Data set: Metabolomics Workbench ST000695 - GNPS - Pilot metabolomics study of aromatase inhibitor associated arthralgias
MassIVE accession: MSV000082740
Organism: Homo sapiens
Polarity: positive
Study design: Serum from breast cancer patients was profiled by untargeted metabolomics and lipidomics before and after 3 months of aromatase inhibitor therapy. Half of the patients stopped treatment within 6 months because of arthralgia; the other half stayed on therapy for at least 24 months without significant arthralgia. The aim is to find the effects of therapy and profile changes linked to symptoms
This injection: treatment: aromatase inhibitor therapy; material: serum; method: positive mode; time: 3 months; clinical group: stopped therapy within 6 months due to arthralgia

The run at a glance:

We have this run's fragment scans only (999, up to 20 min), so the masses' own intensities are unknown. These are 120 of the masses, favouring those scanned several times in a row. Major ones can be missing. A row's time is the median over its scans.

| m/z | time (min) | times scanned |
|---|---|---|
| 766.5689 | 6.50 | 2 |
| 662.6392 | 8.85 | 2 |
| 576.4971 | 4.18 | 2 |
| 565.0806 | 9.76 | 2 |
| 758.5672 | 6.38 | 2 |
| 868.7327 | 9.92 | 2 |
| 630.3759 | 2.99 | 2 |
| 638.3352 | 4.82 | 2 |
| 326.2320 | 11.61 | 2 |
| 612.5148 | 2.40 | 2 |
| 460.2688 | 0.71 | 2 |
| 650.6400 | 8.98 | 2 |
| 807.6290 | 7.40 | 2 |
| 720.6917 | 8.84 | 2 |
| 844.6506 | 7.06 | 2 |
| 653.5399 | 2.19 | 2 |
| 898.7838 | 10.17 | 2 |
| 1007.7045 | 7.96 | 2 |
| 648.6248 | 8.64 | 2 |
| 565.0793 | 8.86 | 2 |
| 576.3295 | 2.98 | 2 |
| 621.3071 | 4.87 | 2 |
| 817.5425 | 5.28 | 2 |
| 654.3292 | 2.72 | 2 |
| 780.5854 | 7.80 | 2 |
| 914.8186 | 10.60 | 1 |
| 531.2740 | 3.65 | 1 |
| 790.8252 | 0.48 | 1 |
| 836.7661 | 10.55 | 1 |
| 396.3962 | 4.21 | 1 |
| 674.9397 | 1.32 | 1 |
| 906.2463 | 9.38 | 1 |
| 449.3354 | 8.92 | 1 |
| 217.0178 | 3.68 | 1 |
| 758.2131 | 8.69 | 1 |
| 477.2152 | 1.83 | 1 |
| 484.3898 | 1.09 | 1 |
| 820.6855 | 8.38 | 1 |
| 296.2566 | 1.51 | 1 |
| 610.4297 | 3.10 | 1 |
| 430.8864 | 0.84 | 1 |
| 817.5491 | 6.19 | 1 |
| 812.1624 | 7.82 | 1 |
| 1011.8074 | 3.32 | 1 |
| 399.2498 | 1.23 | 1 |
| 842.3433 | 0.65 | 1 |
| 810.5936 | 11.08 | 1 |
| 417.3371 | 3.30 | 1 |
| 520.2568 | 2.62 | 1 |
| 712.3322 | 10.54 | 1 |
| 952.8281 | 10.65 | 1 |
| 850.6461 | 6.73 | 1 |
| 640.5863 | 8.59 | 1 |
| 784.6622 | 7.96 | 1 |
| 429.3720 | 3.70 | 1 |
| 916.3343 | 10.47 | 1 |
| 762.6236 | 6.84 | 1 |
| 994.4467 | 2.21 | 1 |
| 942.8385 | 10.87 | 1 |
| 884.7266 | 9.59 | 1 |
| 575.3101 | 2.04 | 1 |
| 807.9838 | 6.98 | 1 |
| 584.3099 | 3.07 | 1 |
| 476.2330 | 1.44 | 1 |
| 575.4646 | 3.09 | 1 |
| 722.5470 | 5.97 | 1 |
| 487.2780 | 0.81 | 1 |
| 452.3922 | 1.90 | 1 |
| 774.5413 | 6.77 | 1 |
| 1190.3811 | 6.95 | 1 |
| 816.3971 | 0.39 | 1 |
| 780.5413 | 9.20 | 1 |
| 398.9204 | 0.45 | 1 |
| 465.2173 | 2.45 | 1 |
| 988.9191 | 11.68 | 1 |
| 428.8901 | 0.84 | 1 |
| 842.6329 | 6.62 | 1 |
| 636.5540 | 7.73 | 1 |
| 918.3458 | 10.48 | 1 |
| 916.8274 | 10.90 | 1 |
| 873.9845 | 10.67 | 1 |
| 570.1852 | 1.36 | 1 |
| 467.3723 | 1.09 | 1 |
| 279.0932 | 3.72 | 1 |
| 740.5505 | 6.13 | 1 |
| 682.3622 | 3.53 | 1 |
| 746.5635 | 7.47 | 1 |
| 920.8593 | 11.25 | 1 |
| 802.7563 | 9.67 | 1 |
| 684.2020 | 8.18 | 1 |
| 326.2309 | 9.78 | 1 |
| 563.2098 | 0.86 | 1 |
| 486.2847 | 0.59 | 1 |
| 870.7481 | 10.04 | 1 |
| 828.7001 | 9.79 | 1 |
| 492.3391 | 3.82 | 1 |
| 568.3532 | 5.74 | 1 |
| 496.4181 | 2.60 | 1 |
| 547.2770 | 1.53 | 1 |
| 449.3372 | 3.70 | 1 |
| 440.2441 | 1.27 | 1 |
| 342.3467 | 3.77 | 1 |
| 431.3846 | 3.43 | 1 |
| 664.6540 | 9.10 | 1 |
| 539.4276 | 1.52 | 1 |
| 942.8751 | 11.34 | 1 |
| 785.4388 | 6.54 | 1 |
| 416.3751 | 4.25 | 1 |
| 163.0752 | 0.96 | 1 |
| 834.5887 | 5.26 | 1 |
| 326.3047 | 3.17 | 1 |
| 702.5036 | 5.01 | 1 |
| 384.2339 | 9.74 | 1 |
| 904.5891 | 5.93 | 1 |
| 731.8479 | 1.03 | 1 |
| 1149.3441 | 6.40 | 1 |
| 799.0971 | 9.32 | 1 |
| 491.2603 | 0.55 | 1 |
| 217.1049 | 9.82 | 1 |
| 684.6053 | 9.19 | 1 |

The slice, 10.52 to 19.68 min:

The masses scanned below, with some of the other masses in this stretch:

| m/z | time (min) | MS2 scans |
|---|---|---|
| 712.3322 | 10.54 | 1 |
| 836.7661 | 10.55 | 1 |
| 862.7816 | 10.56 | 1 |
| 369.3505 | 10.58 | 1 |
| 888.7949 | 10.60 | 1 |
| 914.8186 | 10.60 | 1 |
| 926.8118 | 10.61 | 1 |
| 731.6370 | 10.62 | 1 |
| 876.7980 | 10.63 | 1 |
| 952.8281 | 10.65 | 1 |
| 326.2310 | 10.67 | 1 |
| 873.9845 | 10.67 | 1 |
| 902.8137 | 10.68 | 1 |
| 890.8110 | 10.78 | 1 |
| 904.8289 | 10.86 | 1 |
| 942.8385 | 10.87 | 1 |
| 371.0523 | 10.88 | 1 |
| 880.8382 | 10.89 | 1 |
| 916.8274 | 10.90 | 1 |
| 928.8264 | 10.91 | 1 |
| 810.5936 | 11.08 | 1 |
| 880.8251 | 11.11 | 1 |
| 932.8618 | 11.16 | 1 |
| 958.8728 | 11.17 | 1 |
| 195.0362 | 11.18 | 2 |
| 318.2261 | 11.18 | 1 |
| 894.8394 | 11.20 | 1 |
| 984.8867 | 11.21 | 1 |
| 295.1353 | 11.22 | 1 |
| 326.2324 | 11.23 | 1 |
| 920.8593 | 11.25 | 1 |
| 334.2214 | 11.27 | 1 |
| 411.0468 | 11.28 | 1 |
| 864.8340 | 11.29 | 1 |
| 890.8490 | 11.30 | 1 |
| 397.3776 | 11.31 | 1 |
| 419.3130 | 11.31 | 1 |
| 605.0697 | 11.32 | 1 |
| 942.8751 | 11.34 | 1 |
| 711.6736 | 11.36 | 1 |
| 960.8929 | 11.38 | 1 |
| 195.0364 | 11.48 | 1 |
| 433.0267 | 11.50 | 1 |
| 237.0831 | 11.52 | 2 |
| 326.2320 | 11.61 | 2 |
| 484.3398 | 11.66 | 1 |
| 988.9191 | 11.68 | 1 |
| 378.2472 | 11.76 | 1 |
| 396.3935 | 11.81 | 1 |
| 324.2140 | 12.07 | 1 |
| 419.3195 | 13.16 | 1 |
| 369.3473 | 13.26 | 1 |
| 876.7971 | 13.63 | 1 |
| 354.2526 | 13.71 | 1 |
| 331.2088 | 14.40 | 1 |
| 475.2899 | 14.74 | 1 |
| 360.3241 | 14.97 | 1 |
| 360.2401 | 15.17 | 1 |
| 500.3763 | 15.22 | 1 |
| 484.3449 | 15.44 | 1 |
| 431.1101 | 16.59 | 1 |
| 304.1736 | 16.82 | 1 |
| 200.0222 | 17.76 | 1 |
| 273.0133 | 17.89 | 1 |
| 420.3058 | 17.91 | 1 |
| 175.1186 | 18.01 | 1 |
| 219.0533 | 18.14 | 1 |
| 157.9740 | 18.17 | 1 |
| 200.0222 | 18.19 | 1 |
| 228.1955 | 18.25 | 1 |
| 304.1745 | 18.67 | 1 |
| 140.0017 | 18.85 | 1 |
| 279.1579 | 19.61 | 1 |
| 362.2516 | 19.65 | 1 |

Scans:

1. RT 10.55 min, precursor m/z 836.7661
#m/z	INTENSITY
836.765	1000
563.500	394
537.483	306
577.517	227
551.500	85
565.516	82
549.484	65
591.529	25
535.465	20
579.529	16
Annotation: [M+NH4]+ of TG 49:1, C52H98O6 (rule-based lipid annotation).
Fragment ions: 549.484 C35H65O4+; 551.500 C35H67O4+; 563.500 C36H67O4+; 565.516 C36H69O4+; 577.517 C37H69O4+; 836.765 precursor

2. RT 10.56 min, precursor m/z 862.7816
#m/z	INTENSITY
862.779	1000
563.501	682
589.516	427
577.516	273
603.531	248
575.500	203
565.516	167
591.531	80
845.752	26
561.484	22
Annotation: Level 3: TG 51:2 | C54H100O6 | [M+NH4]+.
Fragment ions: 563.501 C36H67O4+; 565.516 C36H69O4+; 575.500 C37H67O4+; 577.516 C37H69O4+; 589.516 C38H69O4+; 591.531 C38H71O4+; 603.531 C39H71O4+; 862.779 precursor

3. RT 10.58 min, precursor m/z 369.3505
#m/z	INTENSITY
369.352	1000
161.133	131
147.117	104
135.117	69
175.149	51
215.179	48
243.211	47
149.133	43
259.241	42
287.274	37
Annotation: Composition C27H45+; not identified further. Confidence 1.00. Class: Steroids and steroid derivatives.
Fragment ions: 135.117 C10H15+; 147.117 C11H15+; 149.133 C11H17+; 161.133 C12H17+; 175.149 C13H19+; 215.179 C16H23+; 243.211 C18H27+; 259.241 C19H31+; 287.274 C21H35+; 369.352 precursor

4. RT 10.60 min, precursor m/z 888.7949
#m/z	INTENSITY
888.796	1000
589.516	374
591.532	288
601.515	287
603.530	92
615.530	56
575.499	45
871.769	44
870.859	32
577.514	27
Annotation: triacylglycerol; TG 53:3; C56H102O6; [M+NH4]+.
Fragment ions: 589.516 C38H69O4+; 591.532 C38H71O4+; 601.515 C39H69O4+; 603.530 C39H71O4+; 615.530 C40H71O4+; 871.769 C56H103O6+; 888.796 precursor

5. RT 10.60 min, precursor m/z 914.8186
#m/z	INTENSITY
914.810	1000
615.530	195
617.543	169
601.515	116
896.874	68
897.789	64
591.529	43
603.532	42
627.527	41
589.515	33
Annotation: Composition C58H108NO6+; not identified further. Confidence 0.99. Class: Glycerolipids.
Fragment ions: 589.515 C38H69O4+; 601.515 C39H69O4+; 603.532 C39H71O4+; 615.530 C40H71O4+; 897.789 C58H105O6+; 914.810 precursor

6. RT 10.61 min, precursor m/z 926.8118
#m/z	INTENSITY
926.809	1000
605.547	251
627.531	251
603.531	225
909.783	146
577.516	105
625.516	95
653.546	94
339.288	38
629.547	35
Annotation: Formula only (level 4): ion C59H108NO6+; adduct uncertain.
Fragment ions: 339.288 C21H39O3+; 577.516 C37H69O4+; 603.531 C39H71O4+; 605.547 C39H73O4+; 625.516 C41H69O4+; 627.531 C41H71O4+; 629.547 C41H73O4+; 653.546 C43H73O4+

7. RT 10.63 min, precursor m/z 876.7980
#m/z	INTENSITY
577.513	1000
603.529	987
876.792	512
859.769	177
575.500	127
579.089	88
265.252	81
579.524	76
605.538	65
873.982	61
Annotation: Formula only (level 4): ion C55H106NO6+; adduct uncertain.
Fragment ions: 265.252 C18H33O+; 575.500 C37H67O4+

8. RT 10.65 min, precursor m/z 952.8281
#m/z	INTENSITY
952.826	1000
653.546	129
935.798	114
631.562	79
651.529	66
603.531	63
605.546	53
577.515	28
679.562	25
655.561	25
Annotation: Composition C61H110NO6+; not identified further. Confidence 1.00.
Fragment ions: 577.515 C37H69O4+; 603.531 C39H71O4+; 605.546 C39H73O4+; 631.562 C41H75O4+; 653.546 C43H73O4+; 655.561 C43H75O4+; 679.562 C45H75O4+; 952.826 precursor

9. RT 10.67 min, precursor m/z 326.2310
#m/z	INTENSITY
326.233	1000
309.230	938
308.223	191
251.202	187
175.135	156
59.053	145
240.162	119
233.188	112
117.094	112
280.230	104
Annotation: Composition C18H32NO4+; not identified further. Confidence 0.97.
Fragment ions: 175.135 C9H19O3+; 233.188 C16H25O+; 240.162 C13H22NO3+; 251.202 C16H27O2+; 280.230 C17H30NO2+; 308.223 C18H30NO3+; 326.233 precursor

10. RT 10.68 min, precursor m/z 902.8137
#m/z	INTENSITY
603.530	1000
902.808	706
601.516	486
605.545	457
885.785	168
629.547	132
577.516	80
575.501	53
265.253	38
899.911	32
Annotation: The ion is best explained as C57H108NO6+.
Fragment ions: 575.501 C37H67O4+; 577.516 C37H69O4+; 601.516 C39H69O4+; 629.547 C41H73O4+; 885.785 C57H105O6+

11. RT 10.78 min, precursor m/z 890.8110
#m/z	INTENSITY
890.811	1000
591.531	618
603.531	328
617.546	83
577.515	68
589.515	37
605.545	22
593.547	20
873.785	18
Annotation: [M+NH4]+ of TG 53:2, C56H104O6 (rule-based lipid annotation).
Fragment ions: 577.515 C37H69O4+; 589.515 C38H69O4+; 591.531 C38H71O4+; 603.531 C39H71O4+; 617.546 C40H73O4+; 890.811 precursor

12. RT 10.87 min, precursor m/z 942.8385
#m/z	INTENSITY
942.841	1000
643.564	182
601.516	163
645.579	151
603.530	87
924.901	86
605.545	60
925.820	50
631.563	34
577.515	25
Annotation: Composition C60H112NO6+; not identified further. Confidence 0.97.
Fragment ions: 577.515 C37H69O4+; 601.516 C39H69O4+; 631.563 C41H75O4+; 643.564 C42H75O4+; 645.579 C42H77O4+; 925.820 C60H109O6+; 942.841 precursor

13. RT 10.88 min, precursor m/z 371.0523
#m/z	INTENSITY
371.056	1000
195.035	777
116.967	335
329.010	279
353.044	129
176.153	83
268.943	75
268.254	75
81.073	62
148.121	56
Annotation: Reads as metal adduct ion. This scan alone may not settle the call. Confidence 0.74.

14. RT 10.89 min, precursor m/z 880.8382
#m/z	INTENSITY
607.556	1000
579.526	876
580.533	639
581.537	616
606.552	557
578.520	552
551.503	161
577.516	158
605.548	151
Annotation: Level 4: C55H110NO6+.
Fragment ions: 551.503 C35H67O4+; 580.533 C36H70NO4+

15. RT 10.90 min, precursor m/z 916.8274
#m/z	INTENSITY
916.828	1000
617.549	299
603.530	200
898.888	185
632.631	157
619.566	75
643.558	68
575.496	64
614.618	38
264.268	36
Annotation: Composition C58H110NO6+; not identified further. Confidence 0.98. Class: Glycerolipids.
Fragment ions: 264.268 C18H34N+; 603.530 C39H71O4+; 617.549 C40H73O4+; 619.566 C40H75O4+; 632.631 C42H82NO2+; 916.828 precursor

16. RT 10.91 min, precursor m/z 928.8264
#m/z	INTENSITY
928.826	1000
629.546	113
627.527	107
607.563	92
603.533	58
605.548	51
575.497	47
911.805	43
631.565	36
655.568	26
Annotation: Composition C59H110NO6+; not identified further. Confidence 1.00.
Fragment ions: 603.533 C39H71O4+; 605.548 C39H73O4+; 607.563 C39H75O4+; 629.546 C41H73O4+; 631.565 C41H75O4+; 655.568 C43H75O4+; 911.805 C59H107O6+; 928.826 precursor

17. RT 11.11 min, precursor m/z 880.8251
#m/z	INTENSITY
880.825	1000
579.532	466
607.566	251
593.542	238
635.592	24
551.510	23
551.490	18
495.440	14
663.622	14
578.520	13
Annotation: Formula only (level 4): ion C55H110NO6+; adduct uncertain.
Fragment ions: 551.510 C35H67O4+; 579.532 C37H71O4+; 607.566 C39H75O4+; 635.592 C41H79O4+

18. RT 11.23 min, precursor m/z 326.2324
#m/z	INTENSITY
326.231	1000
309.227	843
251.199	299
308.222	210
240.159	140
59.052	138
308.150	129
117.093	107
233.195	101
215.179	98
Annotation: Composition C18H32NO4+; not identified further. May be an in-source fragment.

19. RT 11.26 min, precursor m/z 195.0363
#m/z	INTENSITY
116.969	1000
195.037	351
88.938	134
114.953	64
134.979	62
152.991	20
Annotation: Reads as inorganic or metal-containing ion. Confidence 0.80.

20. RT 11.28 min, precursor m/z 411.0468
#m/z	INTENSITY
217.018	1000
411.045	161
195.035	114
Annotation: Tentative composition C31H7O2+. May be an in-source fragment. Much of the strong signal is not assigned to this ion.

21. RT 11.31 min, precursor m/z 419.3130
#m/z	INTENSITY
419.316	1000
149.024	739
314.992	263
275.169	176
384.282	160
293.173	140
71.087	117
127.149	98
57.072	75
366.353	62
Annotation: Likely formula C26H42O4 ([M+H]+, ion C26H43O4+). Confidence 0.90.
Fragment ions: 71.087 C5H11+; 127.149 C9H19+; 149.024 C8H5O3+; 293.173 C17H25O4+; 419.316 precursor
Possible structures for C26H42O4 [M+H]+ (probability): Diisononyl phthalate, CC(C)CCCCCCOC(=O)c1ccccc1C(=O)OCCCCCCC(C)C 17%; bis(3,4,4-trimethylhexyl) benzene-1,2-dicarboxylate, CCC(C)(C)C(C)CCOC(=O)c1ccccc1C(=O)OCCC(C)C(C)(C)CC 11%; bis(3,4,5-trimethylhexyl) benzene-1,2-dicarboxylate, CC(C)C(C)C(C)CCOC(=O)c1ccccc1C(=O)OCCC(C)C(C)C(C)C 6%; bis(4,6-dimethylheptyl) benzene-1,2-dicarboxylate, CC(C)CC(C)CCCOC(=O)c1ccccc1C(=O)OCCCC(C)CC(C)C 5%; CC(C)CCCCCCOC(=O)c1ccccc1C(=O)OCCC(C)CC(C)(C)C 5%; other 56%

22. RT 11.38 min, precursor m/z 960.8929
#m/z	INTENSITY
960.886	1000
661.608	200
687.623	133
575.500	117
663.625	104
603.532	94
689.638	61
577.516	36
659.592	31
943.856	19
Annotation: The ion is best explained as C61H118NO6+.
Fragment ions: 575.500 C37H67O4+; 577.516 C37H69O4+; 603.532 C39H71O4+; 659.592 C43H79O4+; 661.608 C43H81O4+; 663.625 C43H83O4+; 687.623 C45H83O4+

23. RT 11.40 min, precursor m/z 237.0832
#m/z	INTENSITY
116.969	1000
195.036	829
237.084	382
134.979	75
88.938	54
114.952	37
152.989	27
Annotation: Reads as inorganic or metal-containing ion. Confidence 0.93.

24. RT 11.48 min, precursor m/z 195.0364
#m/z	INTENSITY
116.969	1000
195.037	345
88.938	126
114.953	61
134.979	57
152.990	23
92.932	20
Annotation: Reads as inorganic or metal-containing ion. Confidence 0.80.

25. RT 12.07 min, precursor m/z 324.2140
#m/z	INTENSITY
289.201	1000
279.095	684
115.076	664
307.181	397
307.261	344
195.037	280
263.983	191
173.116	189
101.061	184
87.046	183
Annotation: Low-mass fragments fit 101.061 C5H9O2+, 87.046 C4H7O2+.

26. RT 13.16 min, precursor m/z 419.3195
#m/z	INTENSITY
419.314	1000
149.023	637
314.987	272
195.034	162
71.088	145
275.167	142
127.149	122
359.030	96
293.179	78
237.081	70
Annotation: Low-mass fragments fit 127.149 C9H19+.

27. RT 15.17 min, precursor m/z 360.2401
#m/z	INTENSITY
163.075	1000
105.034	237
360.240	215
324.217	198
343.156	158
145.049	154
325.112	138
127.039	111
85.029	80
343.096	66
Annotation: Tentative formulas, best first: C18H34NO6+ 0.53. If right, neutral C18H33NO6, [M+H]+. If C18H34NO6+: fragment formulas: 324.217 C18H30NO4+, 163.075 C10H11O2+, 145.049 C6H9O4+, 127.039 C6H7O3+, 105.034 C7H5O+, 85.029 C4H5O2+.

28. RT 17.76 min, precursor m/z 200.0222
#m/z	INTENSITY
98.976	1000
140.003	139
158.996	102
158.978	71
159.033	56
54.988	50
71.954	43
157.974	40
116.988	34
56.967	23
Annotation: Probably not a sample metabolite as such: calcium adduct ion, CaC6H10NO4+. Confidence 0.80.

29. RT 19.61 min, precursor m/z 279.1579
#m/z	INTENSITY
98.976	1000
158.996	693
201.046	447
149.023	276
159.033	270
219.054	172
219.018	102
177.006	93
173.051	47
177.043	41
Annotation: Probably not a sample metabolite as such: calcium adduct ion, CaC10H27N2O4+. Confidence 0.73.

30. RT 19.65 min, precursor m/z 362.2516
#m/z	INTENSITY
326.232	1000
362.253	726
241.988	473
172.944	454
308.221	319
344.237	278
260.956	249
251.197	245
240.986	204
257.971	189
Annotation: Tentative composition C18H36NO6+.

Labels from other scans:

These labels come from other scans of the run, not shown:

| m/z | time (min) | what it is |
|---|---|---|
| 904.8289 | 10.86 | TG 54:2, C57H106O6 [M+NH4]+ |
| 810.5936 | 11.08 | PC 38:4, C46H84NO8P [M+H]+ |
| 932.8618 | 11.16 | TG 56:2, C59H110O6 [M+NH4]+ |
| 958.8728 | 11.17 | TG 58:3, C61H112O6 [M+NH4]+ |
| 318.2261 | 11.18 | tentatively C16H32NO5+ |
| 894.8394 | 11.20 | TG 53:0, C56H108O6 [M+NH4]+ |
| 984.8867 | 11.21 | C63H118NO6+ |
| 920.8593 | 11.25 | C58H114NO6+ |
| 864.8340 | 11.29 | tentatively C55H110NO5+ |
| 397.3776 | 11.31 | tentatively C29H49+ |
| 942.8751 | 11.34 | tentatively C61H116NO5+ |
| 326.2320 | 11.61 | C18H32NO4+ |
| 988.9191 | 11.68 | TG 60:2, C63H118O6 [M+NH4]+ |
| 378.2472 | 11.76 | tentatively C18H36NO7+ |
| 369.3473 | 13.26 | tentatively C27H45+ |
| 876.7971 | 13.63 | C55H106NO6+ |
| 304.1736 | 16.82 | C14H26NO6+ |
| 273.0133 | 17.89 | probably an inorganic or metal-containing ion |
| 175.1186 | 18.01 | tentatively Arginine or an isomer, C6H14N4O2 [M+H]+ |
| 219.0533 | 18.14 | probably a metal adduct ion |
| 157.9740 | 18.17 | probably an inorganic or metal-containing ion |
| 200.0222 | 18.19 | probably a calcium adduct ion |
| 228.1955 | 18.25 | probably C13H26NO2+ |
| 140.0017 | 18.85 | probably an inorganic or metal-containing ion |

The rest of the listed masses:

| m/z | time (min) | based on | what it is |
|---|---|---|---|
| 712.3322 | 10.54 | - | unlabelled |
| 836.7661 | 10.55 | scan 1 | TG 49:1, C52H98O6 [M+NH4]+ |
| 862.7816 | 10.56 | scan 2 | TG 51:2, C54H100O6 [M+NH4]+ |
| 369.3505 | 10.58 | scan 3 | C27H45+ |
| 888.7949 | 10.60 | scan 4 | TG 53:3, C56H102O6 [M+NH4]+ |
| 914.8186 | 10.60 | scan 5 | C58H108NO6+ |
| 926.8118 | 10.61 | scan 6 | C59H108NO6+ |
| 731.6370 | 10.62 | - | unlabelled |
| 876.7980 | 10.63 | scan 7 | C55H106NO6+ |
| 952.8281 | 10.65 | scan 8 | C61H110NO6+ |
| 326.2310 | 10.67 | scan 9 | C18H32NO4+ |
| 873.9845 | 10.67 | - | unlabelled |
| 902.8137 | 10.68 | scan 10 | C57H108NO6+ |
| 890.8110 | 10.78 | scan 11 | TG 53:2, C56H104O6 [M+NH4]+ |
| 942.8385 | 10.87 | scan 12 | C60H112NO6+ |
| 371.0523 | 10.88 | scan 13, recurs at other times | probably a metal adduct ion (perhaps background, or a peak's tail) |
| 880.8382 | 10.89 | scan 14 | C55H110NO6+ |
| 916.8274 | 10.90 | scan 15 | C58H110NO6+ |
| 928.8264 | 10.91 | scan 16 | C59H110NO6+ |
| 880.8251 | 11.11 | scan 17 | C55H110NO6+ |
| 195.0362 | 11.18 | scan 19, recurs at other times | probably an inorganic or metal-containing ion (perhaps background, or a peak's tail) |
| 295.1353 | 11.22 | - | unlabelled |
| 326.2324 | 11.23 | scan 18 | probably C18H32NO4+ |
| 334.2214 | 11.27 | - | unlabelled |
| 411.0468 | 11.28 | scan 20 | tentatively C31H7O2+ (the spectrum may be mixed) |
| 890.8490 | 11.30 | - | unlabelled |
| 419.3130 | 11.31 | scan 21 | probably C26H42O4 [M+H]+ |
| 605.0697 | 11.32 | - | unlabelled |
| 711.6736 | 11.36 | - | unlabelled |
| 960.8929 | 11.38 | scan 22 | C61H118NO6+ |
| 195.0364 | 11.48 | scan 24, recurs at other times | probably an inorganic or metal-containing ion (perhaps background, or a peak's tail) |
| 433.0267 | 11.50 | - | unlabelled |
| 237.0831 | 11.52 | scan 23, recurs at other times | probably an inorganic or metal-containing ion (perhaps background, or a peak's tail) |
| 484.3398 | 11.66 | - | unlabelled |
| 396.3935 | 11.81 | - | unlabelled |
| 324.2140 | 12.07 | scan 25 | unlabelled |
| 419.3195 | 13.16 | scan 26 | unlabelled |
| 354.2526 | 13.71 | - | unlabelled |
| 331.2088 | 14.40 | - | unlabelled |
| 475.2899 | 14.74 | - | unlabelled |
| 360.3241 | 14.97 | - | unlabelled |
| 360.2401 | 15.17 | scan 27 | unlabelled |
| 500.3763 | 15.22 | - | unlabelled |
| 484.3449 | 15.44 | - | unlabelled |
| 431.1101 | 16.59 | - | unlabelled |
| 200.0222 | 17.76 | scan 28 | probably a calcium adduct ion |
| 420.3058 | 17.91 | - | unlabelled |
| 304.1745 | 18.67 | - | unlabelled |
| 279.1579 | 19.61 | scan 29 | probably a calcium adduct ion |
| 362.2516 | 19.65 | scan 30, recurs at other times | tentatively C18H36NO6+ (perhaps background, or a peak's tail) |